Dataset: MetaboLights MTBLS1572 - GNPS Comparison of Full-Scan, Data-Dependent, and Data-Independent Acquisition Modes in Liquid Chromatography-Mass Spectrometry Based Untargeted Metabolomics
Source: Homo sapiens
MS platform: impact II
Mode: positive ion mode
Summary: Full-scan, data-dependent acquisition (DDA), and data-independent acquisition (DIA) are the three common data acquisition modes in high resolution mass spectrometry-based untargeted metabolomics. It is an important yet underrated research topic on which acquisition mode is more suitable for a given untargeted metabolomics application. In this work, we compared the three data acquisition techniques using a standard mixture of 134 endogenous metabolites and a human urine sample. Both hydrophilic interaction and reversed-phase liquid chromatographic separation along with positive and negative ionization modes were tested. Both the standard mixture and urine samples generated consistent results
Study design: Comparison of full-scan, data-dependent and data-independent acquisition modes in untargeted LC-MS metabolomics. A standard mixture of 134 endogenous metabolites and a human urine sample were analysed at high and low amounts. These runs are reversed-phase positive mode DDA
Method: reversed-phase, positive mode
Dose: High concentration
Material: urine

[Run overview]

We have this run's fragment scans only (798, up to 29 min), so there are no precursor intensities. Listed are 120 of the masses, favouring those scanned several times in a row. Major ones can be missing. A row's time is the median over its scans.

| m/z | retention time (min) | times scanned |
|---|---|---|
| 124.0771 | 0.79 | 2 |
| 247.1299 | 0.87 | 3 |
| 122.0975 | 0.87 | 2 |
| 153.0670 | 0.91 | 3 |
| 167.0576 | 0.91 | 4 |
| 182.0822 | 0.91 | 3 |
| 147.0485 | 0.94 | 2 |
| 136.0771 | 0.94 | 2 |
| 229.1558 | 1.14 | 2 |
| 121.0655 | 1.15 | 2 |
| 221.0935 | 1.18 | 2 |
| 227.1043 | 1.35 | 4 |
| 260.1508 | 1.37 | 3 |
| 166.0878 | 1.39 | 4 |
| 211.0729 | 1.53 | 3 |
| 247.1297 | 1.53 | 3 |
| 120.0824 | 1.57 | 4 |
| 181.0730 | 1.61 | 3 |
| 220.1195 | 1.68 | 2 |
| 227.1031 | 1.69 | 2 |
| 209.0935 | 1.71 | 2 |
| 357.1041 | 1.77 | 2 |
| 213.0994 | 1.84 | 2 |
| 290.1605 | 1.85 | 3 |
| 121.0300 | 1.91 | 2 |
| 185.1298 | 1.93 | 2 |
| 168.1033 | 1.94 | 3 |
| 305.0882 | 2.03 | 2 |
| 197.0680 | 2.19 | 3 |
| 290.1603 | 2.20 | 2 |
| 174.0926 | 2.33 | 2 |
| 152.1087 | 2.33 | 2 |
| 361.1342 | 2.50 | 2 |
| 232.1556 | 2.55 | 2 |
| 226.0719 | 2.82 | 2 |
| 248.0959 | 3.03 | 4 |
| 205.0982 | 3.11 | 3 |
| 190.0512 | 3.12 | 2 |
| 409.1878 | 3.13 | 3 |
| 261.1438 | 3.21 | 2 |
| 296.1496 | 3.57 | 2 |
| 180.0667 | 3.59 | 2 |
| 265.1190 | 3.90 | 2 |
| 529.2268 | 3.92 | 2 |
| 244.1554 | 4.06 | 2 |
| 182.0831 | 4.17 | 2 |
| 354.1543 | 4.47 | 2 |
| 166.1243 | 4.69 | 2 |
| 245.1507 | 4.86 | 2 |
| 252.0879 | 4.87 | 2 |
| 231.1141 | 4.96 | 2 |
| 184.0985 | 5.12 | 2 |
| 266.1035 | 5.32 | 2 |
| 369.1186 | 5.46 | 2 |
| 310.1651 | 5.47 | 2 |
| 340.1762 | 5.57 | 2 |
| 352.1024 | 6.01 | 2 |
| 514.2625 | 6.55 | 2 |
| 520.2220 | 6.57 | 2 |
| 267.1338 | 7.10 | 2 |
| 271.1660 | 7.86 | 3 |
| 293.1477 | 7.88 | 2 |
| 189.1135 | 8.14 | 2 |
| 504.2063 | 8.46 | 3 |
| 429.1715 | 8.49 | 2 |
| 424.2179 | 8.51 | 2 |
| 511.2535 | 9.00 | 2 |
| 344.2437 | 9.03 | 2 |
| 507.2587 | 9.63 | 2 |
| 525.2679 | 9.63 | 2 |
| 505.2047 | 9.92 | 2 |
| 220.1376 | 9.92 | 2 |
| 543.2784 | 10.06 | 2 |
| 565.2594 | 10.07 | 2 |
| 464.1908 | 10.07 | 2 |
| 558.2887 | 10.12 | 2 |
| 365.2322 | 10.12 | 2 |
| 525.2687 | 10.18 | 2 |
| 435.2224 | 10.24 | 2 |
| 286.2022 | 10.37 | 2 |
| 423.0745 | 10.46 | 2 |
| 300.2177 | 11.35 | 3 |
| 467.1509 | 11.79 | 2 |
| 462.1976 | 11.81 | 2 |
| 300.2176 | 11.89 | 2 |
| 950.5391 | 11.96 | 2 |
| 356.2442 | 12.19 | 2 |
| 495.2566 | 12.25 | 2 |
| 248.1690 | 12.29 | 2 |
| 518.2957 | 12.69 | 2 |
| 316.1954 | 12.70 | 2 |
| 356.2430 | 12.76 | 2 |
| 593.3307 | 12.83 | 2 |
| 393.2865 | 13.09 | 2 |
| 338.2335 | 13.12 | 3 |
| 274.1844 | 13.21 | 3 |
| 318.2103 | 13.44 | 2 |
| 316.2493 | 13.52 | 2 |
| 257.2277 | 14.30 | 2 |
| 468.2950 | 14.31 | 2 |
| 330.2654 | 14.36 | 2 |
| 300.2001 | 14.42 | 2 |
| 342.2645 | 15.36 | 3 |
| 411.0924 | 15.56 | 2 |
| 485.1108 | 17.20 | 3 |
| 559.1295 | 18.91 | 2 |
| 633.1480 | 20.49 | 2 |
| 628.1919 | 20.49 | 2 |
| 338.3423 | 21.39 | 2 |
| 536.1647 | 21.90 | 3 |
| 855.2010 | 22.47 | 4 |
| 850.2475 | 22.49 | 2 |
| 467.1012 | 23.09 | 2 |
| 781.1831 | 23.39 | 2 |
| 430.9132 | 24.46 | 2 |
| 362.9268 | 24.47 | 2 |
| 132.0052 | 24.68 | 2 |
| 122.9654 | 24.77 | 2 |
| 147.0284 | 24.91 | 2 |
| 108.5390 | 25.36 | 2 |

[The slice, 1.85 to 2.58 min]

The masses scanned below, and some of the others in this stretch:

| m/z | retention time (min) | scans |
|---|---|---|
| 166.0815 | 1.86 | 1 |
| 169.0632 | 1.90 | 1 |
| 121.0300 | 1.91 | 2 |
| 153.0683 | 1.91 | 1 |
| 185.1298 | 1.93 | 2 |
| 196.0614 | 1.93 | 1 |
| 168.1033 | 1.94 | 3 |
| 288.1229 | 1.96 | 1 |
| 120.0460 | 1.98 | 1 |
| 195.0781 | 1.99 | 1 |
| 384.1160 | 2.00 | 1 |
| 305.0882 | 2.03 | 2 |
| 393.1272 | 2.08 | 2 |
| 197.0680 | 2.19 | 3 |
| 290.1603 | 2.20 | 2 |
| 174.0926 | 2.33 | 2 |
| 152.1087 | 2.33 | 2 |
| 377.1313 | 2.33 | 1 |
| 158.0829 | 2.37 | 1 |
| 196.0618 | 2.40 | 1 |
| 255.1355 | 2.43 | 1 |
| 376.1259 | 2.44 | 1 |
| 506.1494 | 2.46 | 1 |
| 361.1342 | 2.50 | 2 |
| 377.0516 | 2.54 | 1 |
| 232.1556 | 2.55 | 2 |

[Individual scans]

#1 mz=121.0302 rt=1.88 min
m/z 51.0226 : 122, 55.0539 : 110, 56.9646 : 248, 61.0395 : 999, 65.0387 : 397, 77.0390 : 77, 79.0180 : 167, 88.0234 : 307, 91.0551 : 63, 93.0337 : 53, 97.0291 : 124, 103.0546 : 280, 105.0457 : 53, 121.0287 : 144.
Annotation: Losses from the precursor: C2H2O to 79.0180. Low-mass fragments fit 79.0180 C5H3O+, 77.0390 C6H5+, 65.0387 C5H5+, 55.0539 C4H7+.

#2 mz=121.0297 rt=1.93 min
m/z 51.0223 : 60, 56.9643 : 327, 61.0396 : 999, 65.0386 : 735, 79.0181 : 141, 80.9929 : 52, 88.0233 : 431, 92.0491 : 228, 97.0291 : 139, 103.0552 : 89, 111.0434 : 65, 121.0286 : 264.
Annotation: Composition C7H5O2+; not identified further. Possibly formed in the source. Some main peaks are unassigned, so the spectrum may be mixed.

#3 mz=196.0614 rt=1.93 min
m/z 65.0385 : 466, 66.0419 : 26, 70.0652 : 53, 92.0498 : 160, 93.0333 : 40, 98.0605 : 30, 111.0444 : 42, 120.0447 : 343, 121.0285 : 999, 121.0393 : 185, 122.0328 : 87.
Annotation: Ion C9H10NO4+, likely [M+H]+ of C9H9NO4; structure open. Likely class: Benzene and substituted derivatives.
Chance of each structure for C9H9NO4 [M+H]+: Salicyluric acid, O=C(O)CNC(=O)c1ccccc1O 0.09; 4-Hydroxyhippuric acid, O=C(O)CNC(=O)c1ccc(O)cc1 0.05; m-Hydroxyhippuric acid, O=C(O)CNC(=O)c1cccc(O)c1 0.04; something else 0.82
Annotated peaks: 65.0385 C5H5+ (C4H5NO4 lost); 92.0498 C6H6N+ (C3H4O4 lost); 93.0333 C6H5O+ (C3H5NO3 lost); 111.0444 C6H7O2+ (C3H3NO2 lost); 120.0447 C7H6NO+ (C2H4O3 lost); 121.0285 C7H5O2+ (C2H5NO2 lost)

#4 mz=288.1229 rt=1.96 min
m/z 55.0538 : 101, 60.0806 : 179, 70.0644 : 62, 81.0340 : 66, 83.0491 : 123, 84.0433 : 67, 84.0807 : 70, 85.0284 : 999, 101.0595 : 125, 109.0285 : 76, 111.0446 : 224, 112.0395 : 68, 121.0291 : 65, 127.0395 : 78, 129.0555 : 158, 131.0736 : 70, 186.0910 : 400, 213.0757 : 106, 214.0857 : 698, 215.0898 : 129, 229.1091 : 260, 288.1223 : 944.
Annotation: Formula candidates: C16H18NO4+ 0.63. Top candidate: [M+H]+ of C16H17NO4. Under C16H18NO4+: peaks explained: 214.0857 C13H12NO2+, 186.0910 C12H12NO+, 129.0555 C6H9O3+, 127.0395 C6H7O3+, 121.0291 C7H5O2+, 112.0395 C5H6NO2+, 111.0446 C6H7O2+, 109.0285 C6H5O2+, 101.0595 C5H9O2+, 85.0284 C4H5O2+, 84.0807 C5H10N+, 84.0433 C4H6NO+, 83.0491 C5H7O+, 81.0340 C5H5O+, 70.0644 C4H8N+, 60.0806 C3H10N+, 55.0538 C4H7+.

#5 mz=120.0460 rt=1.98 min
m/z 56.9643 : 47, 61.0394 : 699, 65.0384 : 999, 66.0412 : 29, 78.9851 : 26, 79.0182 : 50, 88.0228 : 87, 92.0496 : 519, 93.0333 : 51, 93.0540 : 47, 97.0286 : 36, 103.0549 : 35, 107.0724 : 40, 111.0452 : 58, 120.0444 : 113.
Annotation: Ion formula probably C7H6NO+. Possibly formed in the source.
Annotated peaks: 65.0384 C5H5+ (C2HNO lost); 79.0182 C5H3O+ (C2H3N lost); 92.0496 C6H6N+ (CO lost); 93.0333 C6H5O+ (HCN lost); 120.0444 C7H6NO+ (precursor)

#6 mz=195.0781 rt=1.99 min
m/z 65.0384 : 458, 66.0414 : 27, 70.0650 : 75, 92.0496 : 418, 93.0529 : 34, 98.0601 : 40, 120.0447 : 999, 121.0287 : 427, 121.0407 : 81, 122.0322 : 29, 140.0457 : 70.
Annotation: Likely 4-Aminohippuric acid, Nc1ccc(C(=O)NCC(=O)O)cc1 (C9H10N2O3, [M+H]+). Likely class: Benzene and substituted derivatives.
Chance of each structure for C9H10N2O3 [M+H]+: 4-Aminohippuric acid, Nc1ccc(C(=O)NCC(=O)O)cc1 0.80; something else 0.20
Annotated peaks: 65.0384 C5H5+ (C4H6N2O3 lost); 70.0650 C4H8N+ (C5H3NO3 lost); 92.0496 C6H6N+ (*c1ccc(N)cc1); 98.0601 C5H8NO+ (C4H3NO2 lost); 120.0447 C7H6NO+ (*C(=O)c1ccc(N)cc1); 121.0287 C7H5O2+ (C2H6N2O lost); 121.0407 C6H5N2O+ (C3H6O2 lost)

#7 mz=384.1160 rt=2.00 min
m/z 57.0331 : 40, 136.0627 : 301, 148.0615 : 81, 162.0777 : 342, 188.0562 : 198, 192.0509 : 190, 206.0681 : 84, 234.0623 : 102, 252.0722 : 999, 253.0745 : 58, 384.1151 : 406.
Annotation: Level 2: S-N6-succinyladenosine | C14H17N5O8 | [M+H]+ | O=C(O)CC(Nc1ncnc2c1ncn2C1OC(CO)C(O)C1O)C(=O)O Isomers are not excluded. Compound class: Purine nucleosides.
Annotated peaks: 57.0331 C3H5O+; 136.0627 C5H6N5+ protonated adenine; 384.1151 C14H18N5O8+ (precursor)

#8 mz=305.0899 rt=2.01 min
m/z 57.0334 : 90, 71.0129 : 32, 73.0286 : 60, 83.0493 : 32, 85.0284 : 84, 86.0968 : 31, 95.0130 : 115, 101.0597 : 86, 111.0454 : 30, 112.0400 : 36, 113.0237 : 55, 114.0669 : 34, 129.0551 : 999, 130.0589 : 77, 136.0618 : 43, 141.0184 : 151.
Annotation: Ion C12H17O9+, likely [M+H]+ of C12H16O9; structure open. Likely class: Organooxygen compounds.
Chance of each structure for C12H16O9 [M+H]+: CC1=C(OC2OC(C(=O)O)C(O)C(O)C2O)C(=O)C(C)O1 (in silico) 0.16; something else 0.84
Annotated peaks: 57.0334 C3H5O+; 73.0286 C3H5O2+; 85.0284 C4H5O2+; 95.0130 C5H3O2+; 101.0597 C5H9O2+; 113.0237 C5H5O3+ (C7H12O6 lost); 129.0551 C6H9O3+ (C6H8O6 lost); 141.0184 C6H5O4+ (C6H12O5 lost)

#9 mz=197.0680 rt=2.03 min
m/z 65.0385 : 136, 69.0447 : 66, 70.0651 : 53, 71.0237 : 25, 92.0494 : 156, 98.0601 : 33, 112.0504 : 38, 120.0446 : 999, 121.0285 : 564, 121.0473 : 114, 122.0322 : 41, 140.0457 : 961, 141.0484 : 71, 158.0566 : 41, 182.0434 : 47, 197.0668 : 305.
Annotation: Ion C7H9N4O3+, likely [M+H]+ of C7H8N4O3; structure open.

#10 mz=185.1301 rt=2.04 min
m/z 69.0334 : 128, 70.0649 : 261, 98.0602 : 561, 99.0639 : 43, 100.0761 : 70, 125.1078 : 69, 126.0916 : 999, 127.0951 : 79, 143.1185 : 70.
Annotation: Likely N-[3-(2-oxopyrrolidin-1-yl)propyl]acetamide, CC(=O)NCCCN1CCCC1=O (C9H16N2O2, [M+H]+). Likely class: Pyrrolidines.
Chance of each structure for C9H16N2O2 [M+H]+: N-[3-(2-oxopyrrolidin-1-yl)propyl]acetamide, CC(=O)NCCCN1CCCC1=O 0.78; something else 0.22
Annotated peaks: 69.0334 C4H5O+ (C5H12N2O lost); 70.0649 C4H8N+ pyrrolinium (proline/pyrrolidine immonium); 98.0602 C5H8NO+ (C4H9NO lost); 100.0761 C5H10NO+ (C4H7NO lost); 125.1078 C7H13N2+ (C2H4O2 lost); 126.0916 C7H12NO+ (*CCCN1CCCC1=O); 143.1185 C7H15N2O+ (C2H2O lost)

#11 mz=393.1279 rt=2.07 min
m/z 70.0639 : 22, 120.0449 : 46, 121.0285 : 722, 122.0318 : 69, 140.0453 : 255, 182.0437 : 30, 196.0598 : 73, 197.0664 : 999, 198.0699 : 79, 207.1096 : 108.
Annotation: Possibly a dimer of the ion at 197.0664. Formula candidates: C13H21N4O10+ 0.16.

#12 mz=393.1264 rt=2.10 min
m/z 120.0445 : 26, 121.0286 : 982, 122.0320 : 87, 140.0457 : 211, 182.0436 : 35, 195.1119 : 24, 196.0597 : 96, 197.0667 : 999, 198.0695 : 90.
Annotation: Possibly a dimer of the ion at 197.0667. Formula candidates: C13H21N4O10+ 0.10.

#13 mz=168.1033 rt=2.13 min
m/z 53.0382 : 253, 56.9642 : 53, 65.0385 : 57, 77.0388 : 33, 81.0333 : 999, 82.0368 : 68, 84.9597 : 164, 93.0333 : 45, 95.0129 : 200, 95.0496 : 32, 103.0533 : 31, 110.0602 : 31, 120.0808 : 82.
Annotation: Ion formula probably C9H14NO2+.
Annotated peaks: 53.0382 C4H5+ (C5H9NO2 lost); 65.0385 C5H5+ (C4H9NO2 lost); 81.0333 C5H5O+ (C4H9NO lost); 93.0333 C6H5O+ (C3H9NO lost); 95.0129 C5H3O2+ (C4H11N lost); 120.0808 C8H10N+ (CH4O2 lost)

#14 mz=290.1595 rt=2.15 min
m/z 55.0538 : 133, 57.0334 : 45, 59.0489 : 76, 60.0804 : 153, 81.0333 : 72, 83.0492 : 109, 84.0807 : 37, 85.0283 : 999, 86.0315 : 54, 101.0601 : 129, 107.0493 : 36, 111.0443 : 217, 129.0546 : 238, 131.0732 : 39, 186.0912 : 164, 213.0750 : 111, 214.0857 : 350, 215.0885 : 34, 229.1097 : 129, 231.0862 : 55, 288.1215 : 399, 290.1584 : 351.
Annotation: [M+H]+ of CAR 6:1;O2, C13H23NO6 (rule-based lipid annotation).
Annotated peaks: 55.0538 C4H7+; 57.0334 C3H5O+; 59.0489 C3H7O+; 60.0804 C3H10N+; 81.0333 C5H5O+; 83.0492 C5H7O+; 85.0283 C4H5O2+; 101.0601 C5H9O2+ (C8H15NO4 lost); 111.0443 C6H7O2+ (C7H17NO4 lost); 129.0546 C6H9O3+ (C7H15NO3 lost); 186.0912 C12H12NO+; 213.0750 C10H13O5+; 231.0862 C10H15O6+ (C3H9N lost); 290.1584 C13H24NO6+ (precursor)

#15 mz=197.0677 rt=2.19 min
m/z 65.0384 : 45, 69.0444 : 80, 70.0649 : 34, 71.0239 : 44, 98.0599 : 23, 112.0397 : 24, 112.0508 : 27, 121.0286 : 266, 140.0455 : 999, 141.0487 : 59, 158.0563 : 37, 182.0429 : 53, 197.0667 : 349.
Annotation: C7H8N4O3, [M+H]+: 1,7-dimethyluric acid or an isomer (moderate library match). n1(C)c(=O)[nH]c2[nH]c(=O)n(C)c(=O)c21.
Annotated peaks: 69.0444 C3H5N2+ (C4H4N2O3 lost); 71.0239 C2H3N2O+ (C5H6N2O2 lost); 112.0508 C4H6N3O+ (C3H3NO2 lost); 140.0455 C5H6N3O2+ (C2H3NO lost); 158.0563 C5H8N3O3+ (C2HN lost); 197.0667 C7H9N4O3+ (precursor)

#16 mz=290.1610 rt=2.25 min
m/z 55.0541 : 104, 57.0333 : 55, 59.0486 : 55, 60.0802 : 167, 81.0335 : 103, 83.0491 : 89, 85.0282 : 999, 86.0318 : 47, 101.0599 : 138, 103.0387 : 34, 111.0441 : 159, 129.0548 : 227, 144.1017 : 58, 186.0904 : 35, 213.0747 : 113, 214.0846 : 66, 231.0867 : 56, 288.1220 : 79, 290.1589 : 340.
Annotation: Tentatively the lipid CAR 6:1;O2 (C13H23NO6, [M+H]+).
Annotated peaks: 55.0541 C4H7+; 57.0333 C3H5O+; 59.0486 C3H7O+; 60.0802 C3H10N+; 81.0335 C5H5O+; 83.0491 C5H7O+; 85.0282 C4H5O2+; 101.0599 C5H9O2+ (C8H15NO4 lost); 111.0441 C6H7O2+ (C7H17NO4 lost); 129.0548 C6H9O3+ (C7H15NO3 lost); 144.1017 C7H14NO2+ (C6H10O4 lost); 213.0747 C10H13O5+; 231.0867 C10H15O6+ (C3H9N lost); 290.1589 C13H24NO6+ (precursor)

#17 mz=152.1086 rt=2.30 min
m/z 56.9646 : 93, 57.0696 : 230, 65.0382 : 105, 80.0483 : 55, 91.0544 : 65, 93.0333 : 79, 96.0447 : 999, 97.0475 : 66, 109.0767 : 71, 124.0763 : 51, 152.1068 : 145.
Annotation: Composition C9H14NO+; not identified further.
Annotated peaks: 57.0696 C4H9+ (C5H5NO lost); 65.0382 C5H5+ (C4H9NO lost); 80.0483 C5H6N+ (C4H8O lost); 91.0544 C7H7+ (C2H7NO lost); 93.0333 C6H5O+ (C3H9N lost); 96.0447 C5H6NO+ (C4H8 lost); 124.0763 C7H10NO+ (C2H4 lost); 152.1068 C9H14NO+ (precursor)

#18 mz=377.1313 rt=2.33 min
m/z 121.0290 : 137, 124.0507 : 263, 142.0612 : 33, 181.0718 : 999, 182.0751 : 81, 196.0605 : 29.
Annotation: Formula candidates: C19H19F2N2O4+ 0.46; C17H21N4O4S+ 0.10.

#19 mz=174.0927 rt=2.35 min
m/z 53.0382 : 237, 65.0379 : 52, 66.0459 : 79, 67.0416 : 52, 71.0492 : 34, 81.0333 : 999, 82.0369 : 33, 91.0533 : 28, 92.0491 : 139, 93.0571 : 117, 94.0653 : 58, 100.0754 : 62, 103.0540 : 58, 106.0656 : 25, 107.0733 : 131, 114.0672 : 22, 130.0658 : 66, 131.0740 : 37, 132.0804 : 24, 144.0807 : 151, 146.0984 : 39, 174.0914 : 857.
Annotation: Composition C11H12NO+; not identified further.
Annotated peaks: 53.0382 C4H5+ (C7H7NO lost); 65.0379 C5H5+ (C6H7NO lost); 81.0333 C5H5O+ (C6H7N lost); 92.0491 C6H6N+ (C5H6O lost); 94.0653 C6H8N+ (C5H4O lost); 103.0540 C8H7+ (C3H5NO lost); 130.0658 C9H8N+ (C2H4O lost); 144.0807 C10H10N+ (CH2O lost); 174.0914 C11H12NO+ (precursor)

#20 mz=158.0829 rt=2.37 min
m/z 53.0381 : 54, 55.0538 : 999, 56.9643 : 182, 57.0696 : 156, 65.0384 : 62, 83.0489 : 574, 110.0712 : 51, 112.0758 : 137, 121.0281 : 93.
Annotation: Ion C7H12NO3+, likely [M+H]+ of C7H11NO3; structure open.
Annotated peaks: 53.0381 C4H5+ (C3H7NO3 lost); 55.0538 C4H7+ (C3H5NO3 lost); 57.0696 C4H9+ (C3H3NO3 lost); 65.0384 C5H5+ (C2H7NO3 lost); 83.0489 C5H7O+ (C2H5NO2 lost); 112.0758 C6H10NO+ (CH2O2 lost)

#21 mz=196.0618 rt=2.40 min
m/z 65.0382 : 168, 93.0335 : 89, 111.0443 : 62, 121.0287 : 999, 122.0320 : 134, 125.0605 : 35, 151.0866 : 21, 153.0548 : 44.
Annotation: Composition C9H10NO4+; not identified further.
Annotated peaks: 65.0382 C5H5+ (C4H5NO4 lost); 93.0335 C6H5O+ (C3H5NO3 lost); 111.0443 C6H7O2+ (C3H3NO2 lost); 121.0287 C7H5O2+ (C2H5NO2 lost); 153.0548 C8H9O3+ (HNCO lost)

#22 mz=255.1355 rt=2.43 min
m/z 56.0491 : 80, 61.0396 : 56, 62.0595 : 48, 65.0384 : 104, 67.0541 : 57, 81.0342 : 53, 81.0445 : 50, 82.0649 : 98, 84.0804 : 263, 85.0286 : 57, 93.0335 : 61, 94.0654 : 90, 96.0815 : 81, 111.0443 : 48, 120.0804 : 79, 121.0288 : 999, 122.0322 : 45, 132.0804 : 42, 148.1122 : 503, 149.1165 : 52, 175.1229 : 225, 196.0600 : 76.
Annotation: Ion formula probably C12H19N2O4+.
Annotated peaks: 56.0491 C3H6N+ (C9H13NO4 lost); 62.0595 C2H8NO+ (C10H11NO3 lost); 65.0384 C5H5+ (C7H14N2O4 lost); 67.0541 C5H7+ (C7H12N2O4 lost); 81.0342 C5H5O+ (C7H14N2O3 lost); 81.0445 C4H5N2+ (C8H14O4 lost); 82.0649 C5H8N+ (C7H11NO4 lost); 84.0804 C5H10N+ (C7H9NO4 lost); 85.0286 C4H5O2+ (C8H14N2O2 lost); 93.0335 C6H5O+ (C6H14N2O3 lost); 94.0654 C6H8N+ (C6H11NO4 lost); 96.0815 C6H10N+ (C6H9NO4 lost); 111.0443 C6H7O2+ (C6H12N2O2 lost); 120.0804 C8H10N+ (C4H9NO4 lost); 121.0288 C7H5O2+ (C5H14N2O2 lost); 132.0804 C9H10N+ (C3H9NO4 lost); 148.1122 C10H14N+ (C2H5NO4 lost); 175.1229 C11H15N2+ (CH4O4 lost); 196.0600 C9H10NO4+ (C3H9N lost)

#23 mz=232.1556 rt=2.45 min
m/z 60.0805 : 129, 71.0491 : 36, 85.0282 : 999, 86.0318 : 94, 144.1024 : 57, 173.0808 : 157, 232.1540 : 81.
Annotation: Lipid CAR 4:0 (C11H21NO4, [M+H]+), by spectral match.
Annotated peaks: 60.0805 C3H10N+ (C8H12O4 lost); 71.0491 C4H7O+ (C7H15NO3 lost); 85.0282 C4H5O2+ (C7H17NO2 lost); 144.1024 C7H14NO2+ (C4H8O2 lost); 173.0808 C8H13O4+ (C3H9N lost); 232.1540 C11H22NO4+ (precursor)

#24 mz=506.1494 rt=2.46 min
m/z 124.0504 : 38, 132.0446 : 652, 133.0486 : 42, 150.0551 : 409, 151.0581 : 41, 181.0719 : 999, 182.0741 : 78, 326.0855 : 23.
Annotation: Ion formula probably C21H24N5O10+.
Chance of each structure for C21H23N5O10 [M+H]+: Cn1c(=O)c2c(ncn2CNc2ccccc2C(=O)OC2OC(C(=O)O)C(O)C(O)C2O)n(C)c1=O (in silico) 0.16; something else 0.84
Annotated peaks: 132.0446 C8H6NO+; 150.0551 C8H8NO2+

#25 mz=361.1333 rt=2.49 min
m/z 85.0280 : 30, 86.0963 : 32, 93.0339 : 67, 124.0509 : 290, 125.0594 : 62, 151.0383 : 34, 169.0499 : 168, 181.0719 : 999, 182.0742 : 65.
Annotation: Possibly a dimer of the ion at 181.0719. Formula candidates: C17H21N4O3S+ 0.37; C16H25O7S+ 0.13; C19H22ClN2O3+ 0.08.

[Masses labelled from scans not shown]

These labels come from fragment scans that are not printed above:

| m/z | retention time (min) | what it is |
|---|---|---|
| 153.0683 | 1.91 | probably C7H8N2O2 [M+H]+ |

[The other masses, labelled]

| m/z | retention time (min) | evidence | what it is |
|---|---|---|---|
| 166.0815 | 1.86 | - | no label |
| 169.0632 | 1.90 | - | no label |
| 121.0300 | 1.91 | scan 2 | probably C7H5O2+ (the spectrum may be mixed) |
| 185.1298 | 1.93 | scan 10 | likely N-[3-(2-oxopyrrolidin-1-yl)propyl]acetamide, C9H16N2O2 [M+H]+ |
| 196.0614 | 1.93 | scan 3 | probably C9H9NO4 [M+H]+ |
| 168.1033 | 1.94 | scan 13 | tentatively C9H14NO2+ |
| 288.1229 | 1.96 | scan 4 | no label |
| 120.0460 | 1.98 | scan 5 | tentatively C7H6NO+ |
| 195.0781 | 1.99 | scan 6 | likely 4-Aminohippuric acid, C9H10N2O3 [M+H]+ |
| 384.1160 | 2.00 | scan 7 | putatively S-N6-succinyladenosine, C14H17N5O8 [M+H]+ |
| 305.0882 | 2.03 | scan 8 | probably C12H16O9 [M+H]+ |
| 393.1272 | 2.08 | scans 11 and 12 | no label |
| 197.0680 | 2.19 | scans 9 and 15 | tentatively 1,7-dimethyluric acid or an isomer, C7H8N4O3 [M+H]+ |
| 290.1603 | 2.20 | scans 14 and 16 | CAR 6:1;O2, C13H23NO6 [M+H]+ |
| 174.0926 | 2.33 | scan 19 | C11H12NO+ |
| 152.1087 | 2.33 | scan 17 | C9H14NO+ |
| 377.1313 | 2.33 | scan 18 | no label |
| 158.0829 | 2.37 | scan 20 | probably C7H11NO3 [M+H]+ |
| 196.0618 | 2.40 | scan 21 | C9H10NO4+ |
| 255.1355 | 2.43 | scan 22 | tentatively C12H19N2O4+ |
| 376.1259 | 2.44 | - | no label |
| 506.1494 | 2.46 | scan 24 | tentatively C21H24N5O10+ |
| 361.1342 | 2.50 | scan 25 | no label |
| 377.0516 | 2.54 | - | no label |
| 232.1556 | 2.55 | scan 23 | putatively CAR 4:0, C11H21NO4 [M+H]+ |